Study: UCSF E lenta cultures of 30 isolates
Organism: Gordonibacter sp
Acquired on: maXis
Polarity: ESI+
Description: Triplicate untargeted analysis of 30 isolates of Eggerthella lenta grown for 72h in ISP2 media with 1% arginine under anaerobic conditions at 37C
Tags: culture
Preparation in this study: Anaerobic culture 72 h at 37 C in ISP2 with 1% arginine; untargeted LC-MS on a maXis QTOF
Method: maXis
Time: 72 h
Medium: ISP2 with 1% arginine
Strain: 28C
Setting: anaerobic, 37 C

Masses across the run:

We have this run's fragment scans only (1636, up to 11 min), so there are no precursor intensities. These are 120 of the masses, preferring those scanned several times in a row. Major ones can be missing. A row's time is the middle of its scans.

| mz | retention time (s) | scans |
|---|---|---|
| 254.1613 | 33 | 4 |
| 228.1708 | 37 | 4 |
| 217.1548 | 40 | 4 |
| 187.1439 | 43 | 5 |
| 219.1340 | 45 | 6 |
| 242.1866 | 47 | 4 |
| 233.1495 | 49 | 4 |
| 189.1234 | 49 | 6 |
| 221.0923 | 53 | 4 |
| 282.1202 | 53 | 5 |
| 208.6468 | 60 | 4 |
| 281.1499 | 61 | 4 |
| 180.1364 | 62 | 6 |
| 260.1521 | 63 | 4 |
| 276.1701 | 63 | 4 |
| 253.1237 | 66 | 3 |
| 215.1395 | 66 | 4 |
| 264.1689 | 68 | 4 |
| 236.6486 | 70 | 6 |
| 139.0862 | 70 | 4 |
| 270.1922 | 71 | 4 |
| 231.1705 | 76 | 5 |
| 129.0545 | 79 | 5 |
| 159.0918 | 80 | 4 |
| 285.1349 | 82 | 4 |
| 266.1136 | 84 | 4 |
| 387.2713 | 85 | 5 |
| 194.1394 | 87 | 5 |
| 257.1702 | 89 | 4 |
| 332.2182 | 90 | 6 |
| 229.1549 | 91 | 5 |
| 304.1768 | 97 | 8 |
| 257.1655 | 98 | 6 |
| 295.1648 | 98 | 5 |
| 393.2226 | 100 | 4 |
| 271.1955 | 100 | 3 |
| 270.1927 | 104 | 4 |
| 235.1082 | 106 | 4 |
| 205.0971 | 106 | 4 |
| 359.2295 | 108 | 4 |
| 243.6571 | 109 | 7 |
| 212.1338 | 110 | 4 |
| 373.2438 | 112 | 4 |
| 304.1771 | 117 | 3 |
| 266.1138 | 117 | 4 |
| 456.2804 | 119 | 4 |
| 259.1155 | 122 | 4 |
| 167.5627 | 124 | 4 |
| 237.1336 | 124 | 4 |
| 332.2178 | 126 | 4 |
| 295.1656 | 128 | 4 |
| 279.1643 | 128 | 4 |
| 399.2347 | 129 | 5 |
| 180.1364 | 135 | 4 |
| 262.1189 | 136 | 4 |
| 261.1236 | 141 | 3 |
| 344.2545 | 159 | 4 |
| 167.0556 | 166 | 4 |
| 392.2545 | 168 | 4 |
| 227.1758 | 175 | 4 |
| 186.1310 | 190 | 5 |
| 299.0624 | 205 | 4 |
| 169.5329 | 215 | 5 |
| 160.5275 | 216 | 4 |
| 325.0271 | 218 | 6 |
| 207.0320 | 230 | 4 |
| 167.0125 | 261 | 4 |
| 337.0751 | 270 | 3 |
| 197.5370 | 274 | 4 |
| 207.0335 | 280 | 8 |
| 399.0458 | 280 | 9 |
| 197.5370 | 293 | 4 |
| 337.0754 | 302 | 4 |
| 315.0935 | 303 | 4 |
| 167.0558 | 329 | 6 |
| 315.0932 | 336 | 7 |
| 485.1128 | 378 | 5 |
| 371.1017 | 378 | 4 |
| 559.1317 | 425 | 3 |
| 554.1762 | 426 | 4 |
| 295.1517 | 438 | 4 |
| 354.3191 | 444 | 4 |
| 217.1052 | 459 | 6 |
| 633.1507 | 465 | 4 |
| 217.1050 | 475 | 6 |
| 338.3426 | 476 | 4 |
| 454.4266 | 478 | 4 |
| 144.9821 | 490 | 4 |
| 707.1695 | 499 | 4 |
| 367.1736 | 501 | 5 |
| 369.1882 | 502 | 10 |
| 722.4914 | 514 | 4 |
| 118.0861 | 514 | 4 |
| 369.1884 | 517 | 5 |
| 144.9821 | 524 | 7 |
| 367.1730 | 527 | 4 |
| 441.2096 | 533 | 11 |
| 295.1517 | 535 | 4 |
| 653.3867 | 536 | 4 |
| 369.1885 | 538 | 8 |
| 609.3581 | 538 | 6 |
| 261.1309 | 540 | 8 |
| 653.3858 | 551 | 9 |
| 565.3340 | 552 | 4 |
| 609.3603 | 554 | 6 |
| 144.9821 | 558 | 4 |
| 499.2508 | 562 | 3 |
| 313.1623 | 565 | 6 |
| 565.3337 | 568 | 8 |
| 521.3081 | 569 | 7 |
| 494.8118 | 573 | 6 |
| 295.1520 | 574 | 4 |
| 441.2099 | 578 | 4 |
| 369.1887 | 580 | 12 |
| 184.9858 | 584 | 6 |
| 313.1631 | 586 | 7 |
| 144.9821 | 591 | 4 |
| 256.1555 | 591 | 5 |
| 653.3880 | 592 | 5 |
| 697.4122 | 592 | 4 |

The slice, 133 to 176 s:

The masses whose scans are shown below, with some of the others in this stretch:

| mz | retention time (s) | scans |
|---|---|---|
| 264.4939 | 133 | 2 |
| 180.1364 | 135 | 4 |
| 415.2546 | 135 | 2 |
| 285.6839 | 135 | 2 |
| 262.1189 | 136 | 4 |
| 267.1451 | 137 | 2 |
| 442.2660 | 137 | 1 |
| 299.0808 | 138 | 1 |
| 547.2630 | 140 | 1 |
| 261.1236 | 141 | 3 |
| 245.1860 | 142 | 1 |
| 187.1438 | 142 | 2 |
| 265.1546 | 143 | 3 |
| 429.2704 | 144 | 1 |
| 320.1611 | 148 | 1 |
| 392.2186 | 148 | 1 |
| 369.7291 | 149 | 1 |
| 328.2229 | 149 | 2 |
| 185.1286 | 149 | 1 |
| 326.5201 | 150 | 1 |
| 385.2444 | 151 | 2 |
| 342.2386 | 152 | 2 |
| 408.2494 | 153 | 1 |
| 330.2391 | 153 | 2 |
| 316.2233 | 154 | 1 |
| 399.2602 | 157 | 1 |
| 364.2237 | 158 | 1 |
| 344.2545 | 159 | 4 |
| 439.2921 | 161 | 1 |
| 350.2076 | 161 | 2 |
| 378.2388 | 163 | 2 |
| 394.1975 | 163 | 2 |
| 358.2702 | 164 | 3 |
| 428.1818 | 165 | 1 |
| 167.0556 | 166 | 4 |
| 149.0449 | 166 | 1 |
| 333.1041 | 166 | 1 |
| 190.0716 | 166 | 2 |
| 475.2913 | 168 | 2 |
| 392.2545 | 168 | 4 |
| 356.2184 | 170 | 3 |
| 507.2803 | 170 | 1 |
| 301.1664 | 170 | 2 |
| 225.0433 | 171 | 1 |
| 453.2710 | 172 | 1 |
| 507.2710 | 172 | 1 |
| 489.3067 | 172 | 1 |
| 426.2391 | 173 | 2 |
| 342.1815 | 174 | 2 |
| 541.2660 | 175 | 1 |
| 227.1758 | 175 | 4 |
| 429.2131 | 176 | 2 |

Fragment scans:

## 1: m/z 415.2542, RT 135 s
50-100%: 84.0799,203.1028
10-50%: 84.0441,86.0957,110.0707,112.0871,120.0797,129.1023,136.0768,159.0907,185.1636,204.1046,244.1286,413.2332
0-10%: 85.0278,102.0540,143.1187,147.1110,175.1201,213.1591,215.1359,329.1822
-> Low-mass fragments fit 136.0768 C8H10NO+, 110.0707 C5H8N3+, 86.0957 C5H12N+, 84.0799 C5H10N+, 84.0441 C4H6NO+.

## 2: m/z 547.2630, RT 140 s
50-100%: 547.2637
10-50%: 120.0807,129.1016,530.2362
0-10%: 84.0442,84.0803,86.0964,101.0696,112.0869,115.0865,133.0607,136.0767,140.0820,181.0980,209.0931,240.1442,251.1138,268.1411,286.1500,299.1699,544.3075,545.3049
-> C24H35N8O7+; most likely C24H34N8O7 as [M+H]+. No structure assigned. Class: Polypeptides.
Possible structures for C24H34N8O7 [M+H]+ (probability):
  N=C(N)NCCCC(NC(=O)C1CCC(=O)N1)C(=O)NC(Cc1ccccc1)C(=O)NC(CC(N)=O)C(=O)O (in silico), p=21%
  something else, p=79%

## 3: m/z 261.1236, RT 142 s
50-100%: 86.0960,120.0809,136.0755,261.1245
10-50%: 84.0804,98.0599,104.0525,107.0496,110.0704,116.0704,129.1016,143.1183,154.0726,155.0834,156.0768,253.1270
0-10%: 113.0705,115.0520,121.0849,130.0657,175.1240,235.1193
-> cyclo(tyrosyl-prolyl), O=C1NC(Cc2ccc(O)cc2)C(=O)N2CCCC12 or a close isomer (C14H16N2O3, [M+H]+). Class: Carboxylic acids and derivatives.
Possible structures for C14H16N2O3 [M+H]+ (probability):
  cyclo(tyrosyl-prolyl), O=C1NC(Cc2ccc(O)cc2)C(=O)N2CCCC12, p=49%
  something else, p=51%

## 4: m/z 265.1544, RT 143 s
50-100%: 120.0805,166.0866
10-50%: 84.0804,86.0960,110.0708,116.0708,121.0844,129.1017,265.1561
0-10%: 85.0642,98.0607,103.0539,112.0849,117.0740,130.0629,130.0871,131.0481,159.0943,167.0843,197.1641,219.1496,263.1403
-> C14H21N2O3+; most likely C14H20N2O3 as [M+H]+. No structure assigned.

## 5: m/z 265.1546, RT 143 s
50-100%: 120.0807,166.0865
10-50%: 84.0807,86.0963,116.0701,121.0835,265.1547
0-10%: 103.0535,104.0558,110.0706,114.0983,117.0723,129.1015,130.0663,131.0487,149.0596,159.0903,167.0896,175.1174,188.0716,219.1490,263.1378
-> C14H21N2O3+; most likely C14H20N2O3 as [M+H]+. No structure assigned. Class: Carboxylic acids and derivatives.

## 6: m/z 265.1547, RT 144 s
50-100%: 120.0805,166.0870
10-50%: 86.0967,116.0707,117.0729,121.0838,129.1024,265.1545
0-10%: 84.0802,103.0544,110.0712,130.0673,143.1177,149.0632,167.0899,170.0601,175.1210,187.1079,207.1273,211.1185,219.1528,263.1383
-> C14H21N2O3+; most likely C14H20N2O3 as [M+H]+. No structure assigned. Class: Carboxylic acids and derivatives.

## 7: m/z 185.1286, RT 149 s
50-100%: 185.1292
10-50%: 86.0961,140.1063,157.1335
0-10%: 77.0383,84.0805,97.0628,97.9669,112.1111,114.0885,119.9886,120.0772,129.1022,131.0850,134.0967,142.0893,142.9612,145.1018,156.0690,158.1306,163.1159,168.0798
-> Mass differences fit CO to 157.1335, CH3NO to 140.1063. C9H17N2O2+; most likely C9H16N2O2 as [M+H]+. No structure assigned. Class: Carboxylic acids and derivatives.
Possible structures for C9H16N2O2 [M+H]+ (probability):
  3-methyl-6-(2-methylpropyl)piperazine-2,5-dione, CC(C)CC1NC(=O)C(C)NC1=O, p=20%
  3-[(2S)-Butan-2-yl]-6-methylpiperazine-2,5-dione, CCC(C)C1NC(=O)C(C)NC1=O, p=11%
  something else, p=69%

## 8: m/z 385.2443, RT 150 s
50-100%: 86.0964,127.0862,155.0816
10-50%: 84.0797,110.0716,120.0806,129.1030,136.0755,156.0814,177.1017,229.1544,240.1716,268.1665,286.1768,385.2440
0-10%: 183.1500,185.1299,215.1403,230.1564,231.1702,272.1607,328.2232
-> C18H33N4O5+; most likely C18H32N4O5 as [M+H]+. No structure assigned. Class: Polypeptides.

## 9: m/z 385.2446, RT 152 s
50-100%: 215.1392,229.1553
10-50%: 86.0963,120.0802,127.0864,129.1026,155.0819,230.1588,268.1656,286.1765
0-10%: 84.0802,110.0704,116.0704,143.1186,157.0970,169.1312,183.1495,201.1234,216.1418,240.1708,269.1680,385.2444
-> C18H33N4O5+; most likely C18H32N4O5 as [M+H]+. No structure assigned. Class: Polypeptides.
Possible structures for C18H32N4O5 [M+H]+ (probability):
  CC(C)CC(N)C(=O)NCC(=O)N1CCCC1C(=O)NC(C(=O)O)C(C)C (in silico), p=9%
  CCC(C)C(N)C(=O)NCC(=O)N1CCCC1C(=O)NC(C(=O)O)C(C)C (in silico), p=6%
  something else, p=85%

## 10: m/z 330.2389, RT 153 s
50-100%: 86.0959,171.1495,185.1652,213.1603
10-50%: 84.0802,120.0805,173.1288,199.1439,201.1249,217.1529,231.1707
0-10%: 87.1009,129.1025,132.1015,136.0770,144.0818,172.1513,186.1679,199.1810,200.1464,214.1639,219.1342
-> C16H32N3O4+; most likely C16H31N3O4 as [M+H]+. No structure assigned.
Possible structures for C16H31N3O4 [M+H]+ (probability):
  Leu-Val-Val, CC(C)CC(N)C(=O)NC(C(=O)NC(C(=O)O)C(C)C)C(C)C, p=8%
  Ile-Val-Val, CCC(C)C(N)C(=O)NC(C(=O)NC(C(=O)O)C(C)C)C(C)C, p=4%
  something else, p=88%

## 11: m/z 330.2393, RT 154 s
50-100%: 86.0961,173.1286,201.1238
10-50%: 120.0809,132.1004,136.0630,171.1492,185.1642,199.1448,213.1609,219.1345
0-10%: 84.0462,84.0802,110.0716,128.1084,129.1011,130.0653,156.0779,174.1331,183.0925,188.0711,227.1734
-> C16H32N3O4+; most likely C16H31N3O4 as [M+H]+. No structure assigned.
Possible structures for C16H31N3O4 [M+H]+ (probability):
  Leu-Val-Val, CC(C)CC(N)C(=O)NC(C(=O)NC(C(=O)O)C(C)C)C(C)C, p=8%
  Ile-Val-Val, CCC(C)C(N)C(=O)NC(C(=O)NC(C(=O)O)C(C)C)C(C)C, p=4%
  something else, p=88%

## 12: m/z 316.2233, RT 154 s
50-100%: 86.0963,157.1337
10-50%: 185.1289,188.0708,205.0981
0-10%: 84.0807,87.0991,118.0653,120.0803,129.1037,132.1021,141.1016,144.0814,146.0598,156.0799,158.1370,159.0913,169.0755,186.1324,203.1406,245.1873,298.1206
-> C15H30N3O4+; most likely C15H29N3O4 as [M+H]+. No structure assigned.

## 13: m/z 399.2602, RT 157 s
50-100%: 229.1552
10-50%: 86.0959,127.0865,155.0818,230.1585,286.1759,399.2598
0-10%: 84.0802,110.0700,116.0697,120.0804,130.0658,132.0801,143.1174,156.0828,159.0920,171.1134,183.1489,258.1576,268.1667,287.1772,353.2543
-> C19H35N4O5+; most likely C19H34N4O5 as [M+H]+. No structure assigned. Class: Polypeptides.

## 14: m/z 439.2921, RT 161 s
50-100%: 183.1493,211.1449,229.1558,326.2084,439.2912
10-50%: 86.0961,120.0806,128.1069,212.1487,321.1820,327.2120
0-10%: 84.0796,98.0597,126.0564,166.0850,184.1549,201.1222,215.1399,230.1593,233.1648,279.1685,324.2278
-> C22H39N4O5+; most likely C22H38N4O5 as [M+H]+. No structure assigned. Class: Polypeptides.
Possible structures for C22H38N4O5 [M+H]+ (probability):
  CC(C)CC(N)C(=O)N1CCCC1C(=O)N1CCCC1C(=O)NC(CC(C)C)C(=O)O, p=9%
  CCC(C)C(N)C(=O)N1CCCC1C(=O)N1CCCC1C(=O)NC(CC(C)C)C(=O)O (in silico), p=7%
  CCC(C)C(NC(=O)C1CCCN1C(=O)C1CCCN1C(=O)C(N)CC(C)C)C(=O)O (in silico), p=4%
  CCC(C)C(N)C(=O)N1CCCC1C(=O)N1CCCC1C(=O)NC(C(=O)O)C(C)CC (in silico), p=4%
  something else, p=76%

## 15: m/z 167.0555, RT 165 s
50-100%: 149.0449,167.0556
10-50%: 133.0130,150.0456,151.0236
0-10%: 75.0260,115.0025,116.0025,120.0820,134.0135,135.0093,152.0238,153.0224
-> The ion is C5H11O6+. This ion alone may not settle the call.

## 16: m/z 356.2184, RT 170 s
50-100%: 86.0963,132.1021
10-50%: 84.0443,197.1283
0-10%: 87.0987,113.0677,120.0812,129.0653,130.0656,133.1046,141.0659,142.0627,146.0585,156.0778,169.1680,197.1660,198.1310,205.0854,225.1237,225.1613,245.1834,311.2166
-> The ion is C17H30N3O5+.

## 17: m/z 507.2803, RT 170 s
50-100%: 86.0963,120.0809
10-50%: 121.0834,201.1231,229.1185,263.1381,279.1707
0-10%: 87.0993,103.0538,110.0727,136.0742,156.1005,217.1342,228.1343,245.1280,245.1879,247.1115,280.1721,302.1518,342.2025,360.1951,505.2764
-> Ion formula probably C25H39N4O7+. This ion alone may not settle the call.

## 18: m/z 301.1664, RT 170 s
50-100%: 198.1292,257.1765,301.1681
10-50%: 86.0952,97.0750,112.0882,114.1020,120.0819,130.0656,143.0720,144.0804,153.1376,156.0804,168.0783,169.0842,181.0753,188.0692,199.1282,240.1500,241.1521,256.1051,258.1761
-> Mass differences fit CO2 to 257.1765. Ion formula probably C16H21N4O2+.

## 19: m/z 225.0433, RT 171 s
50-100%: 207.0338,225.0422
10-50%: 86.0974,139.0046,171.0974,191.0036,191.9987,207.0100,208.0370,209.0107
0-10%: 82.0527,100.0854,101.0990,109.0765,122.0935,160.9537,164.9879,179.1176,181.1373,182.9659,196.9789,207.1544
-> Mass differences fit H2O to 207.0338. Low-mass fragments fit 109.0765 C6H9N2+.

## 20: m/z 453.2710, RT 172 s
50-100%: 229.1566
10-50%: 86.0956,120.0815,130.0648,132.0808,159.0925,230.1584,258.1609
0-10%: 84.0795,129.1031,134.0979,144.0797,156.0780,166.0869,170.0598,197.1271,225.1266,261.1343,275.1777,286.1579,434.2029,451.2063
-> C22H37N4O6+; most likely C22H36N4O6 as [M+H]+. No structure assigned.

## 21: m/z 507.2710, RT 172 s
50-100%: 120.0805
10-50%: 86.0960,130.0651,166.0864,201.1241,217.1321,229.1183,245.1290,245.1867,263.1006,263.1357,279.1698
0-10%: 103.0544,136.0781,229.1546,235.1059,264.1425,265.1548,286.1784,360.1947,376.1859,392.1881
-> Low-mass fragments fit 130.0651 C9H8N+, 120.0805 C8H10N+, 103.0544 C8H7+, 86.0960 C5H12N+. Tentative formulas, best first: C26H39N2O8+, score 0.14.

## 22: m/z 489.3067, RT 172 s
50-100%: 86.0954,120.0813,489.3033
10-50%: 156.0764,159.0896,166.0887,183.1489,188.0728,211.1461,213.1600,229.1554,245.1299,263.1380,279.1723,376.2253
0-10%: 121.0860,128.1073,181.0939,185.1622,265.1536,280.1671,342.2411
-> Low-mass fragments fit 156.0764 C6H10N3O2+, 120.0813 C8H10N+.

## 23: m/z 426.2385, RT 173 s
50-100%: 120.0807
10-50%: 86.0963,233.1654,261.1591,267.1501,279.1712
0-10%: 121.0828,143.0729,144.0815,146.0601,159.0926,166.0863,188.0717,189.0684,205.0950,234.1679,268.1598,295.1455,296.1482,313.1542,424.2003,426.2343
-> C24H32N3O4+; most likely C24H31N3O4 as [M+H]+. No structure assigned. Class: Polypeptides.
Possible structures for C24H31N3O4 [M+H]+ (probability):
  Phe-Leu-Phe, CC(C)CC(NC(=O)C(N)Cc1ccccc1)C(=O)NC(Cc1ccccc1)C(=O)O, p=25%
  Leu-Phe-Phe, CC(C)CC(N)C(=O)NC(Cc1ccccc1)C(=O)NC(Cc1ccccc1)C(=O)O, p=14%
  Phe-Phe-Leu, CC(C)CC(NC(=O)C(Cc1ccccc1)NC(=O)C(N)Cc1ccccc1)C(=O)O, p=4%
  Phe-Ile-Phe, CCC(C)C(NC(=O)C(N)Cc1ccccc1)C(=O)NC(Cc1ccccc1)C(=O)O, p=3%
  something else, p=54%

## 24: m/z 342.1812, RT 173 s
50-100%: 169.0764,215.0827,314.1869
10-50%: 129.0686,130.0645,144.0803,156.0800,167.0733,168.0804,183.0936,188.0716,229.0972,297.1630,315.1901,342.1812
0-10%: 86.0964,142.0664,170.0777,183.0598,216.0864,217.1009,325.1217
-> C19H24N3O3+; most likely C19H23N3O3 as [M+H]+. No structure assigned.

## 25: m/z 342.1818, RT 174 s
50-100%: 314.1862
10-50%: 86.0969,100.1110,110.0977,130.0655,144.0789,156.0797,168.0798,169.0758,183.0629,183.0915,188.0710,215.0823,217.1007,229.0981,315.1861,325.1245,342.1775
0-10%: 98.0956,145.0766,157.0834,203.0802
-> C19H24N3O3+; most likely C19H23N3O3 as [M+H]+. No structure assigned.

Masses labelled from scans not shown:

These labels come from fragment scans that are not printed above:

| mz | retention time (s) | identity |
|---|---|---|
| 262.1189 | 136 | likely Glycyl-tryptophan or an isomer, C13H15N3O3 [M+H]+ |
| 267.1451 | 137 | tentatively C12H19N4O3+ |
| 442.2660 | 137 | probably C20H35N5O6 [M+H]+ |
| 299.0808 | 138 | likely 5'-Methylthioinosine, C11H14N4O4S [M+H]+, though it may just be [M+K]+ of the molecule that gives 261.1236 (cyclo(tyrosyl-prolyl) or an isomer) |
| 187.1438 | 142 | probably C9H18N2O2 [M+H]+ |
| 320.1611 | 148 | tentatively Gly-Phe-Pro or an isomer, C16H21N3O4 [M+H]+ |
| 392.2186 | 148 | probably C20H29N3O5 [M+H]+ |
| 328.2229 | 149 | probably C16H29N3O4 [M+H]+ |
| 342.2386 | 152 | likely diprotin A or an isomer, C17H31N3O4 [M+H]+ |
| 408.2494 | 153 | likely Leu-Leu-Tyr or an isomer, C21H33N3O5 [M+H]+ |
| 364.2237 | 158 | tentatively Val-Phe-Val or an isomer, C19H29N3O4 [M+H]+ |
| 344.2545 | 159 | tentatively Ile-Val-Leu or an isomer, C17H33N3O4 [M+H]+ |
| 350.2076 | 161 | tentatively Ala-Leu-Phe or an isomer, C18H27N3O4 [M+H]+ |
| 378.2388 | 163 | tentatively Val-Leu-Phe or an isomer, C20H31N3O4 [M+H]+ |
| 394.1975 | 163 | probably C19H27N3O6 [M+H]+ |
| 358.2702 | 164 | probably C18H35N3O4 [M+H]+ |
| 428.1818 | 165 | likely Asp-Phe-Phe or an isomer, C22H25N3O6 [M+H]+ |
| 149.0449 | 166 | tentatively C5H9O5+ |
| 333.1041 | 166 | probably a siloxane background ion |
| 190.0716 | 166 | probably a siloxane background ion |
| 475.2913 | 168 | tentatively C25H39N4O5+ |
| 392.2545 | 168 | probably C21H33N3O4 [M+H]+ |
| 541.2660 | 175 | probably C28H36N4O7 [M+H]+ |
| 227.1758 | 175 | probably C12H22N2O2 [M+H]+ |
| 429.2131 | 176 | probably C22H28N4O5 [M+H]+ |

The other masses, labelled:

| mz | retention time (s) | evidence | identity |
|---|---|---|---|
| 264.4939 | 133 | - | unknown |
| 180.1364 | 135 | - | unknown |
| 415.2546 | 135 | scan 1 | unknown |
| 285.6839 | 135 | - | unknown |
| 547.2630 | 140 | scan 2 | probably C24H34N8O7 [M+H]+ |
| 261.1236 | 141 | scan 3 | cyclo(tyrosyl-prolyl) or an isomer, C14H16N2O3 [M+H]+ |
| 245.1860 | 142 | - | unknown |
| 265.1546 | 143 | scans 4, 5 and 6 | probably C14H20N2O3 [M+H]+ |
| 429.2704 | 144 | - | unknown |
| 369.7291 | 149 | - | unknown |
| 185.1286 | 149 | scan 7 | probably C9H16N2O2 [M+H]+ |
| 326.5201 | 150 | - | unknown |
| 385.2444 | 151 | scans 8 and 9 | probably C18H32N4O5 [M+H]+ |
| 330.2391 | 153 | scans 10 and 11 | probably C16H31N3O4 [M+H]+ |
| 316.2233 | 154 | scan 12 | probably C15H29N3O4 [M+H]+ |
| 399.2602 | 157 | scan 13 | probably C19H34N4O5 [M+H]+ |
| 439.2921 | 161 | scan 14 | probably C22H38N4O5 [M+H]+ |
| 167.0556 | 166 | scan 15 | probably C5H11O6+ |
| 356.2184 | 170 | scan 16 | C17H30N3O5+ |
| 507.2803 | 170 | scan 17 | tentatively C25H39N4O7+ |
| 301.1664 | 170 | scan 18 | tentatively C16H21N4O2+ |
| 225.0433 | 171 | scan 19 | unknown |
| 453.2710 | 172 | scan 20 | probably C22H36N4O6 [M+H]+ |
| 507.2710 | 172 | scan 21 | unknown |
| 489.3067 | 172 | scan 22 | unknown |
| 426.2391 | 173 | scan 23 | probably C24H31N3O4 [M+H]+ |
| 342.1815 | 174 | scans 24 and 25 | probably C19H23N3O3 [M+H]+ |